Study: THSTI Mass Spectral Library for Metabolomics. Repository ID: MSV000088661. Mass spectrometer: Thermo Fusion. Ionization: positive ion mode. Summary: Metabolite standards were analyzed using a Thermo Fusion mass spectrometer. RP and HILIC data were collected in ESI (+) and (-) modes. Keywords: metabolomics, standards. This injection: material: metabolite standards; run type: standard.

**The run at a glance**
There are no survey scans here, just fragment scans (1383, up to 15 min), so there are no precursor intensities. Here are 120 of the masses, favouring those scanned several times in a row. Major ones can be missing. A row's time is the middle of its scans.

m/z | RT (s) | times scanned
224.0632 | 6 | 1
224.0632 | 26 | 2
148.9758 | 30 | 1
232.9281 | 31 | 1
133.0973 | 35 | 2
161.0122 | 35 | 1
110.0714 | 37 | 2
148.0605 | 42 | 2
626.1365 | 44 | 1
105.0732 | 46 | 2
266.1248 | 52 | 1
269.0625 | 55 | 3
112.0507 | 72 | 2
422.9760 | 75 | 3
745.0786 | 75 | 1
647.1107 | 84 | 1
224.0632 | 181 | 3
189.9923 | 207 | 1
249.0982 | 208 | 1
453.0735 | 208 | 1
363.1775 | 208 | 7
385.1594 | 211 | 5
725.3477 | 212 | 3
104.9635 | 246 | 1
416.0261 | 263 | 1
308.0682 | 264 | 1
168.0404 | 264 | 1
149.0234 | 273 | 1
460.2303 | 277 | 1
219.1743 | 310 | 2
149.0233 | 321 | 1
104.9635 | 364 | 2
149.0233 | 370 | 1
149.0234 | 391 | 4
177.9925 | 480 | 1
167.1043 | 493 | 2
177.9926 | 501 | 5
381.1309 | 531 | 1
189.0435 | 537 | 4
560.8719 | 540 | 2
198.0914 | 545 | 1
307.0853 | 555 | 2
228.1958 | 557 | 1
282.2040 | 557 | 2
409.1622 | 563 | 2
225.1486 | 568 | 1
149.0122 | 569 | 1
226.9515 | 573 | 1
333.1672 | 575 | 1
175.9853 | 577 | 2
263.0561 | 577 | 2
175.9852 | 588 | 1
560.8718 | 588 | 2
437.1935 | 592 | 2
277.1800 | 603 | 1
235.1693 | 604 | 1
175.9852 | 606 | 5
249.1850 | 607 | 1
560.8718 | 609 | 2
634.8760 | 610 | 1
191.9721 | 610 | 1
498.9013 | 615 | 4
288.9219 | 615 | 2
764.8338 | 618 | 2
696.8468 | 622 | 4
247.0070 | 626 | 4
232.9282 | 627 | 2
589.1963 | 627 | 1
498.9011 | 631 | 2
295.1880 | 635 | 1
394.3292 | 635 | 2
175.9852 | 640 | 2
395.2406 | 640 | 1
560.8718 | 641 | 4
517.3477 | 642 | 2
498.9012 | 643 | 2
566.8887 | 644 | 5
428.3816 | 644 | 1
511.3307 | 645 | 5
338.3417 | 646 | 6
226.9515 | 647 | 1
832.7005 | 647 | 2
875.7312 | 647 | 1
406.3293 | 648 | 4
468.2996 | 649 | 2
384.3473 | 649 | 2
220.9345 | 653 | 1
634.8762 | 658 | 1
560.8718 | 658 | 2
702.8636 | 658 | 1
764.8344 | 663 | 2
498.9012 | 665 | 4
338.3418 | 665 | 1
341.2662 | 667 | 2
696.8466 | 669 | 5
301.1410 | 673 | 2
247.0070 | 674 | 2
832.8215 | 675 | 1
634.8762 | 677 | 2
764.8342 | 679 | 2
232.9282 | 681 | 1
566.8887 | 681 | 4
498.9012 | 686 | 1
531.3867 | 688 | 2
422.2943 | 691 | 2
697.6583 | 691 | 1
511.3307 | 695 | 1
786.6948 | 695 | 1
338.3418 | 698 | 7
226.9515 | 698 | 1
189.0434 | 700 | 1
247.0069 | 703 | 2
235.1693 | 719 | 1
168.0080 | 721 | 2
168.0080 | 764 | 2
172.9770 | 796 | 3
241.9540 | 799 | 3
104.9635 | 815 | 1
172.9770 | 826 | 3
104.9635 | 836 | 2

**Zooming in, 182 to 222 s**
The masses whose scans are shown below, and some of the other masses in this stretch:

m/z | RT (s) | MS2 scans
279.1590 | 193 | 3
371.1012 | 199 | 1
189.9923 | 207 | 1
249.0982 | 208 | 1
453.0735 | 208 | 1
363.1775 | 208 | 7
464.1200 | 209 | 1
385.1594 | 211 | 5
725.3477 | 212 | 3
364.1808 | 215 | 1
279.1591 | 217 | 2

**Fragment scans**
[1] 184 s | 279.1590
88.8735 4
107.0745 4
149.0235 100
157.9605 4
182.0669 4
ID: Ion C16H23O4+, likely [M+H]+ of C16H22O4; structure open. (p = 0.96).
Peaks:
- 149.0235: C8H5O3+

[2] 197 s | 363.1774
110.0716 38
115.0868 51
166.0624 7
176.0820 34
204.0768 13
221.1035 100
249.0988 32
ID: Neutral formula C16H22N6O4 ([M+H]+); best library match Thyrotropin releasing hormone, SMILES NC(=O)C1CCCN1C(=O)C(Cc1cnc[nH]1)NC(=O)C1CCC(=O)N1. Isomers are not excluded.
Peaks:
- 249.0988: C11H13N4O3+ (piece *C(=O)C(Cc1cnc[nH]1)NC(=O)C1CCC(=O)N1)
- 221.1035: C10H13N4O2+ (piece *C(Cc1cnc[nH]1)NC(=O)C1CCC(=O)N1)
- 204.0768: C10H10N3O2+
- 176.0820: C9H10N3O+
- 115.0868: C5H11N2O+ (piece *N1CCCC1C(N)=O)
- 110.0716: C5H8N3+ histidine immonium

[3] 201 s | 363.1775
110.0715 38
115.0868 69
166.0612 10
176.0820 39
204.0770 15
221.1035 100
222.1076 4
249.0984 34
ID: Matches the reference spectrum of Thyrotropin releasing hormone. Formula C16H22N6O4, ion [M+H]+, structure NC(=O)C1CCCN1C(=O)C(Cc1cnc[nH]1)NC(=O)C1CCC(=O)N1.
Peaks:
- 249.0984: C11H13N4O3+ (piece *C(=O)C(Cc1cnc[nH]1)NC(=O)C1CCC(=O)N1)
- 221.1035: C10H13N4O2+ (piece *C(Cc1cnc[nH]1)NC(=O)C1CCC(=O)N1)
- 204.0770: C10H10N3O2+
- 176.0820: C9H10N3O+
- 166.0612: C7H8N3O2+
- 115.0868: C5H11N2O+ (piece *N1CCCC1C(N)=O)
- 110.0715: C5H8N3+ histidine immonium

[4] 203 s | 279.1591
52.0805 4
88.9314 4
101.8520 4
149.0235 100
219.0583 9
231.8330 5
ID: Ion C16H23O4+, likely [M+H]+ of C16H22O4; structure open. (p = 0.96).
Peaks:
- 149.0235: C8H5O3+

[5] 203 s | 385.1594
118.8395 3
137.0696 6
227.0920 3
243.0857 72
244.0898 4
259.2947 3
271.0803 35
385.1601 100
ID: Appears at about the same time as scan 2, and together they fit one molecule, C16H22N6O4, as [M+H]+ there and [M+Na]+ here. Thyrotropin releasing hormone, NC(=O)C1CCCN1C(=O)C(Cc1cnc[nH]1)NC(=O)C1CCC(=O)N1 or a close isomer (C16H22N6O4, [M+Na]+). (p = 0.99). Likely class: Polypeptides.
Peaks:
- 385.1601: C16H22N6NaO4+ precursor
- 271.0803: C11H12N4NaO3+
- 243.0857: C10H12N4NaO2+
- 137.0696: C5H10N2NaO+

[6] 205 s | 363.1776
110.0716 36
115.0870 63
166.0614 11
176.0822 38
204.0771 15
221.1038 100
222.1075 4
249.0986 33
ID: [M+H]+ of Thyrotropin releasing hormone (C16H22N6O4); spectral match. NC(=O)C1CCCN1C(=O)C(Cc1cnc[nH]1)NC(=O)C1CCC(=O)N1.
Peaks:
- 249.0986: C11H13N4O3+ (piece *C(=O)C(Cc1cnc[nH]1)NC(=O)C1CCC(=O)N1)
- 221.1038: C10H13N4O2+ (piece *C(Cc1cnc[nH]1)NC(=O)C1CCC(=O)N1)
- 204.0771: C10H10N3O2+
- 176.0822: C9H10N3O+
- 166.0614: C7H8N3O2+
- 115.0870: C5H11N2O+ (piece *N1CCCC1C(N)=O)
- 110.0716: C5H8N3+ histidine immonium

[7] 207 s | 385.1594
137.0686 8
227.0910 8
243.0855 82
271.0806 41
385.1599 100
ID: Elutes with scan 2, and together they fit one molecule, C16H22N6O4, as [M+H]+ there and [M+Na]+ here. Putatively Thyrotropin releasing hormone (C16H22N6O4, [M+Na]+): NC(=O)C1CCCN1C(=O)C(Cc1cnc[nH]1)NC(=O)C1CCC(=O)N1 Regioisomers cannot be ruled out by MS2.
Peaks:
- 385.1599: C16H22N6NaO4+ precursor
- 271.0806: C11H12N4NaO3+
- 243.0855: C10H12N4NaO2+
- 227.0910: C10H12N4NaO+
- 137.0686: C5H10N2NaO+

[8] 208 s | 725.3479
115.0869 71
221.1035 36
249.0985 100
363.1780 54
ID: Comes out with scan 2, and the two masses fit one molecule, C16H22N6O4, as [M+H]+ there and [2M+H]+ here. So this ion is probably C32H45N12O8+.
Peaks:
- 249.0985: C11H13N4O3+
- 221.1035: C10H13N4O2+
- 115.0869: C5H11N2O+

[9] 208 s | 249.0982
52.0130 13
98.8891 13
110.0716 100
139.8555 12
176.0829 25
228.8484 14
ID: Best ion formula, uncertain: C11H13N4O3+. (p = 0.68).
Peaks:
- 176.0829: C9H10N3O+
- 110.0716: C5H8N3+

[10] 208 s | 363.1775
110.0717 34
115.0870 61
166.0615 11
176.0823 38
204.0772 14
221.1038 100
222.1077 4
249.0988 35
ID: C16H22N6O4, seen as [M+H]+. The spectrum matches Thyrotropin releasing hormone, NC(=O)C1CCCN1C(=O)C(Cc1cnc[nH]1)NC(=O)C1CCC(=O)N1 (MSI level 2).
Peaks:
- 249.0988: C11H13N4O3+ (piece *C(=O)C(Cc1cnc[nH]1)NC(=O)C1CCC(=O)N1)
- 221.1038: C10H13N4O2+ (piece *C(Cc1cnc[nH]1)NC(=O)C1CCC(=O)N1)
- 204.0772: C10H10N3O2+
- 176.0823: C9H10N3O+
- 166.0615: C7H8N3O2+
- 115.0870: C5H11N2O+ (piece *N1CCCC1C(N)=O)
- 110.0717: C5H8N3+ histidine immonium

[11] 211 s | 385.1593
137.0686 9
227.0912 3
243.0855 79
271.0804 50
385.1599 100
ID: This mass peaks at the same time as that of scan 2, and the two masses fit one molecule, C16H22N6O4, as [M+H]+ there and [M+Na]+ here. C16H22N6O4, seen as [M+Na]+. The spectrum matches Thyrotropin releasing hormone, NC(=O)C1CCCN1C(=O)C(Cc1cnc[nH]1)NC(=O)C1CCC(=O)N1 (MSI level 2). No standard was run, so an isomer is possible.
Peaks:
- 385.1599: C16H22N6NaO4+ precursor
- 271.0804: C11H12N4NaO3+
- 243.0855: C10H12N4NaO2+
- 227.0912: C10H12N4NaO+
- 137.0686: C5H10N2NaO+

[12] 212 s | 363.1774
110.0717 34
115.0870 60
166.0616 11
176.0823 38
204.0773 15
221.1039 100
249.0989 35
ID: Neutral formula C16H22N6O4 ([M+H]+); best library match Thyrotropin releasing hormone, SMILES O=C(C(Cc1cnc[nH]1)NC(=O)C1CCC(=O)N1)N1CCCC1C(N)=O.
Peaks:
- 249.0989: C11H13N4O3+ (piece *C(=O)C(Cc1cnc[nH]1)NC(=O)C1CCC(=O)N1)
- 221.1039: C10H13N4O2+ (piece *C(Cc1cnc[nH]1)NC(=O)C1CCC(=O)N1)
- 204.0773: C10H10N3O2+
- 176.0823: C9H10N3O+
- 166.0616: C7H8N3O2+
- 115.0870: C5H11N2O+ (piece *N1CCCC1C(N)=O)
- 110.0717: C5H8N3+ histidine immonium

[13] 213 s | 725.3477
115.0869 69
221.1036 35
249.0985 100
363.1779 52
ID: This mass peaks at the same time as that of scan 2, and the two masses fit one molecule, C16H22N6O4, as [M+H]+ there and [2M+H]+ here. So this ion is probably C32H45N12O8+.
Peaks:
- 249.0985: C11H13N4O3+
- 221.1036: C10H13N4O2+
- 115.0869: C5H11N2O+

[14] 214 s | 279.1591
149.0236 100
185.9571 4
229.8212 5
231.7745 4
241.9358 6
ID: Ion C16H23O4+, likely [M+H]+ of C16H22O4; structure open. (p = 0.96). Likely class: Benzene and substituted derivatives.
Peaks:
- 149.0236: C8H5O3+

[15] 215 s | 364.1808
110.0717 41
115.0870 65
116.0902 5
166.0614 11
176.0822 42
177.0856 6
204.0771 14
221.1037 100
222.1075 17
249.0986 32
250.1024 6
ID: Likely Thyrotropin releasing hormone, NC(=O)C1CCCN1C(=O)C(Cc1cnc[nH]1)NC(=O)C1CCC(=O)N1 or a close isomer (C16H22N6O4, [M+H]+). What was isolated is the M+1 isotope of that ion. (p = 0.80)

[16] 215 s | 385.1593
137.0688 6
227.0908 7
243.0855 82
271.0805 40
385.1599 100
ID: This mass peaks at the same time as that of scan 2, and the two masses fit one molecule, C16H22N6O4, as [M+H]+ there and [M+Na]+ here. Putatively Thyrotropin releasing hormone (C16H22N6O4, [M+Na]+): NC(=O)C1CCCN1C(=O)C(Cc1cnc[nH]1)NC(=O)C1CCC(=O)N1.
Peaks:
- 385.1599: C16H22N6NaO4+ precursor
- 271.0805: C11H12N4NaO3+
- 243.0855: C10H12N4NaO2+
- 227.0908: C10H12N4NaO+
- 137.0688: C5H10N2NaO+

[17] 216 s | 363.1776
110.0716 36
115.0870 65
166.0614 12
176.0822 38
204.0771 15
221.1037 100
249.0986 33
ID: [M+H]+, C16H22N6O4, C1(C(N)=O)CCCN1C(=O)C(Cc1cnc[nH]1)NC(=O)C1CCC(=O)N1, Thyrotropin releasing hormone [level 2].
Peaks:
- 249.0986: C11H13N4O3+ (piece *C(=O)C(Cc1cnc[nH]1)NC(=O)C1CCC(=O)N1)
- 221.1037: C10H13N4O2+ (piece *C(Cc1cnc[nH]1)NC(=O)C1CCC(=O)N1)
- 204.0771: C10H10N3O2+
- 176.0822: C9H10N3O+
- 166.0614: C7H8N3O2+
- 115.0870: C5H11N2O+ (piece *N1CCCC1C(N)=O)
- 110.0716: C5H8N3+ histidine immonium

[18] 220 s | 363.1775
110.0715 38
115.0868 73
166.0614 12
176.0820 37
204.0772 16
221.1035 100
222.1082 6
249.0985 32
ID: Thyrotropin releasing hormone, C16H22N6O4, [M+H]+, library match (level 2). SMILES C(=O)(NC(Cc1cnc[nH]1)C(=O)N1CCCC1C(N)=O)C1CCC(=O)N1.
Peaks:
- 249.0985: C11H13N4O3+ (piece *C(=O)C(Cc1cnc[nH]1)NC(=O)C1CCC(=O)N1)
- 221.1035: C10H13N4O2+ (piece *C(Cc1cnc[nH]1)NC(=O)C1CCC(=O)N1)
- 204.0772: C10H10N3O2+
- 176.0820: C9H10N3O+
- 166.0614: C7H8N3O2+
- 115.0868: C5H11N2O+ (piece *N1CCCC1C(N)=O)
- 110.0715: C5H8N3+ histidine immonium

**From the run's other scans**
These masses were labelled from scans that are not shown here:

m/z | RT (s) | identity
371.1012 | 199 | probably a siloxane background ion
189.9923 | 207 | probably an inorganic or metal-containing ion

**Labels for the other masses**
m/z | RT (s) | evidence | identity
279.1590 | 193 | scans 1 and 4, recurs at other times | probably C16H22O4 [M+H]+ (perhaps background, or a peak's tail)
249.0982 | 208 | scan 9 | tentatively C11H13N4O3+
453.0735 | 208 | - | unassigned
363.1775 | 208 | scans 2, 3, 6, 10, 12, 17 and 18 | putatively Thyrotropin releasing hormone, C16H22N6O4 [M+H]+
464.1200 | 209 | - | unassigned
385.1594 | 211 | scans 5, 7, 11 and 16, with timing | probably [M+Na]+ of the molecule that gives 363.1775 (putatively Thyrotropin releasing hormone)
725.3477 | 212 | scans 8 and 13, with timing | probably [2M+H]+ of the molecule that gives 363.1775 (putatively Thyrotropin releasing hormone)
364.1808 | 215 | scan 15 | perhaps an isotope peak of C16H23N6O4+
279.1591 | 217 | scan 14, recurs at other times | probably C16H22O4 [M+H]+ (perhaps background, or a peak's tail)

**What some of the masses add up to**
- At 208 s, 3 masses probably come from one molecule, putatively Thyrotropin releasing hormone (C16H22N6O4): 363.1775 [M+H]+, 385.1594 [M+Na]+ and 725.3477 [2M+H]+.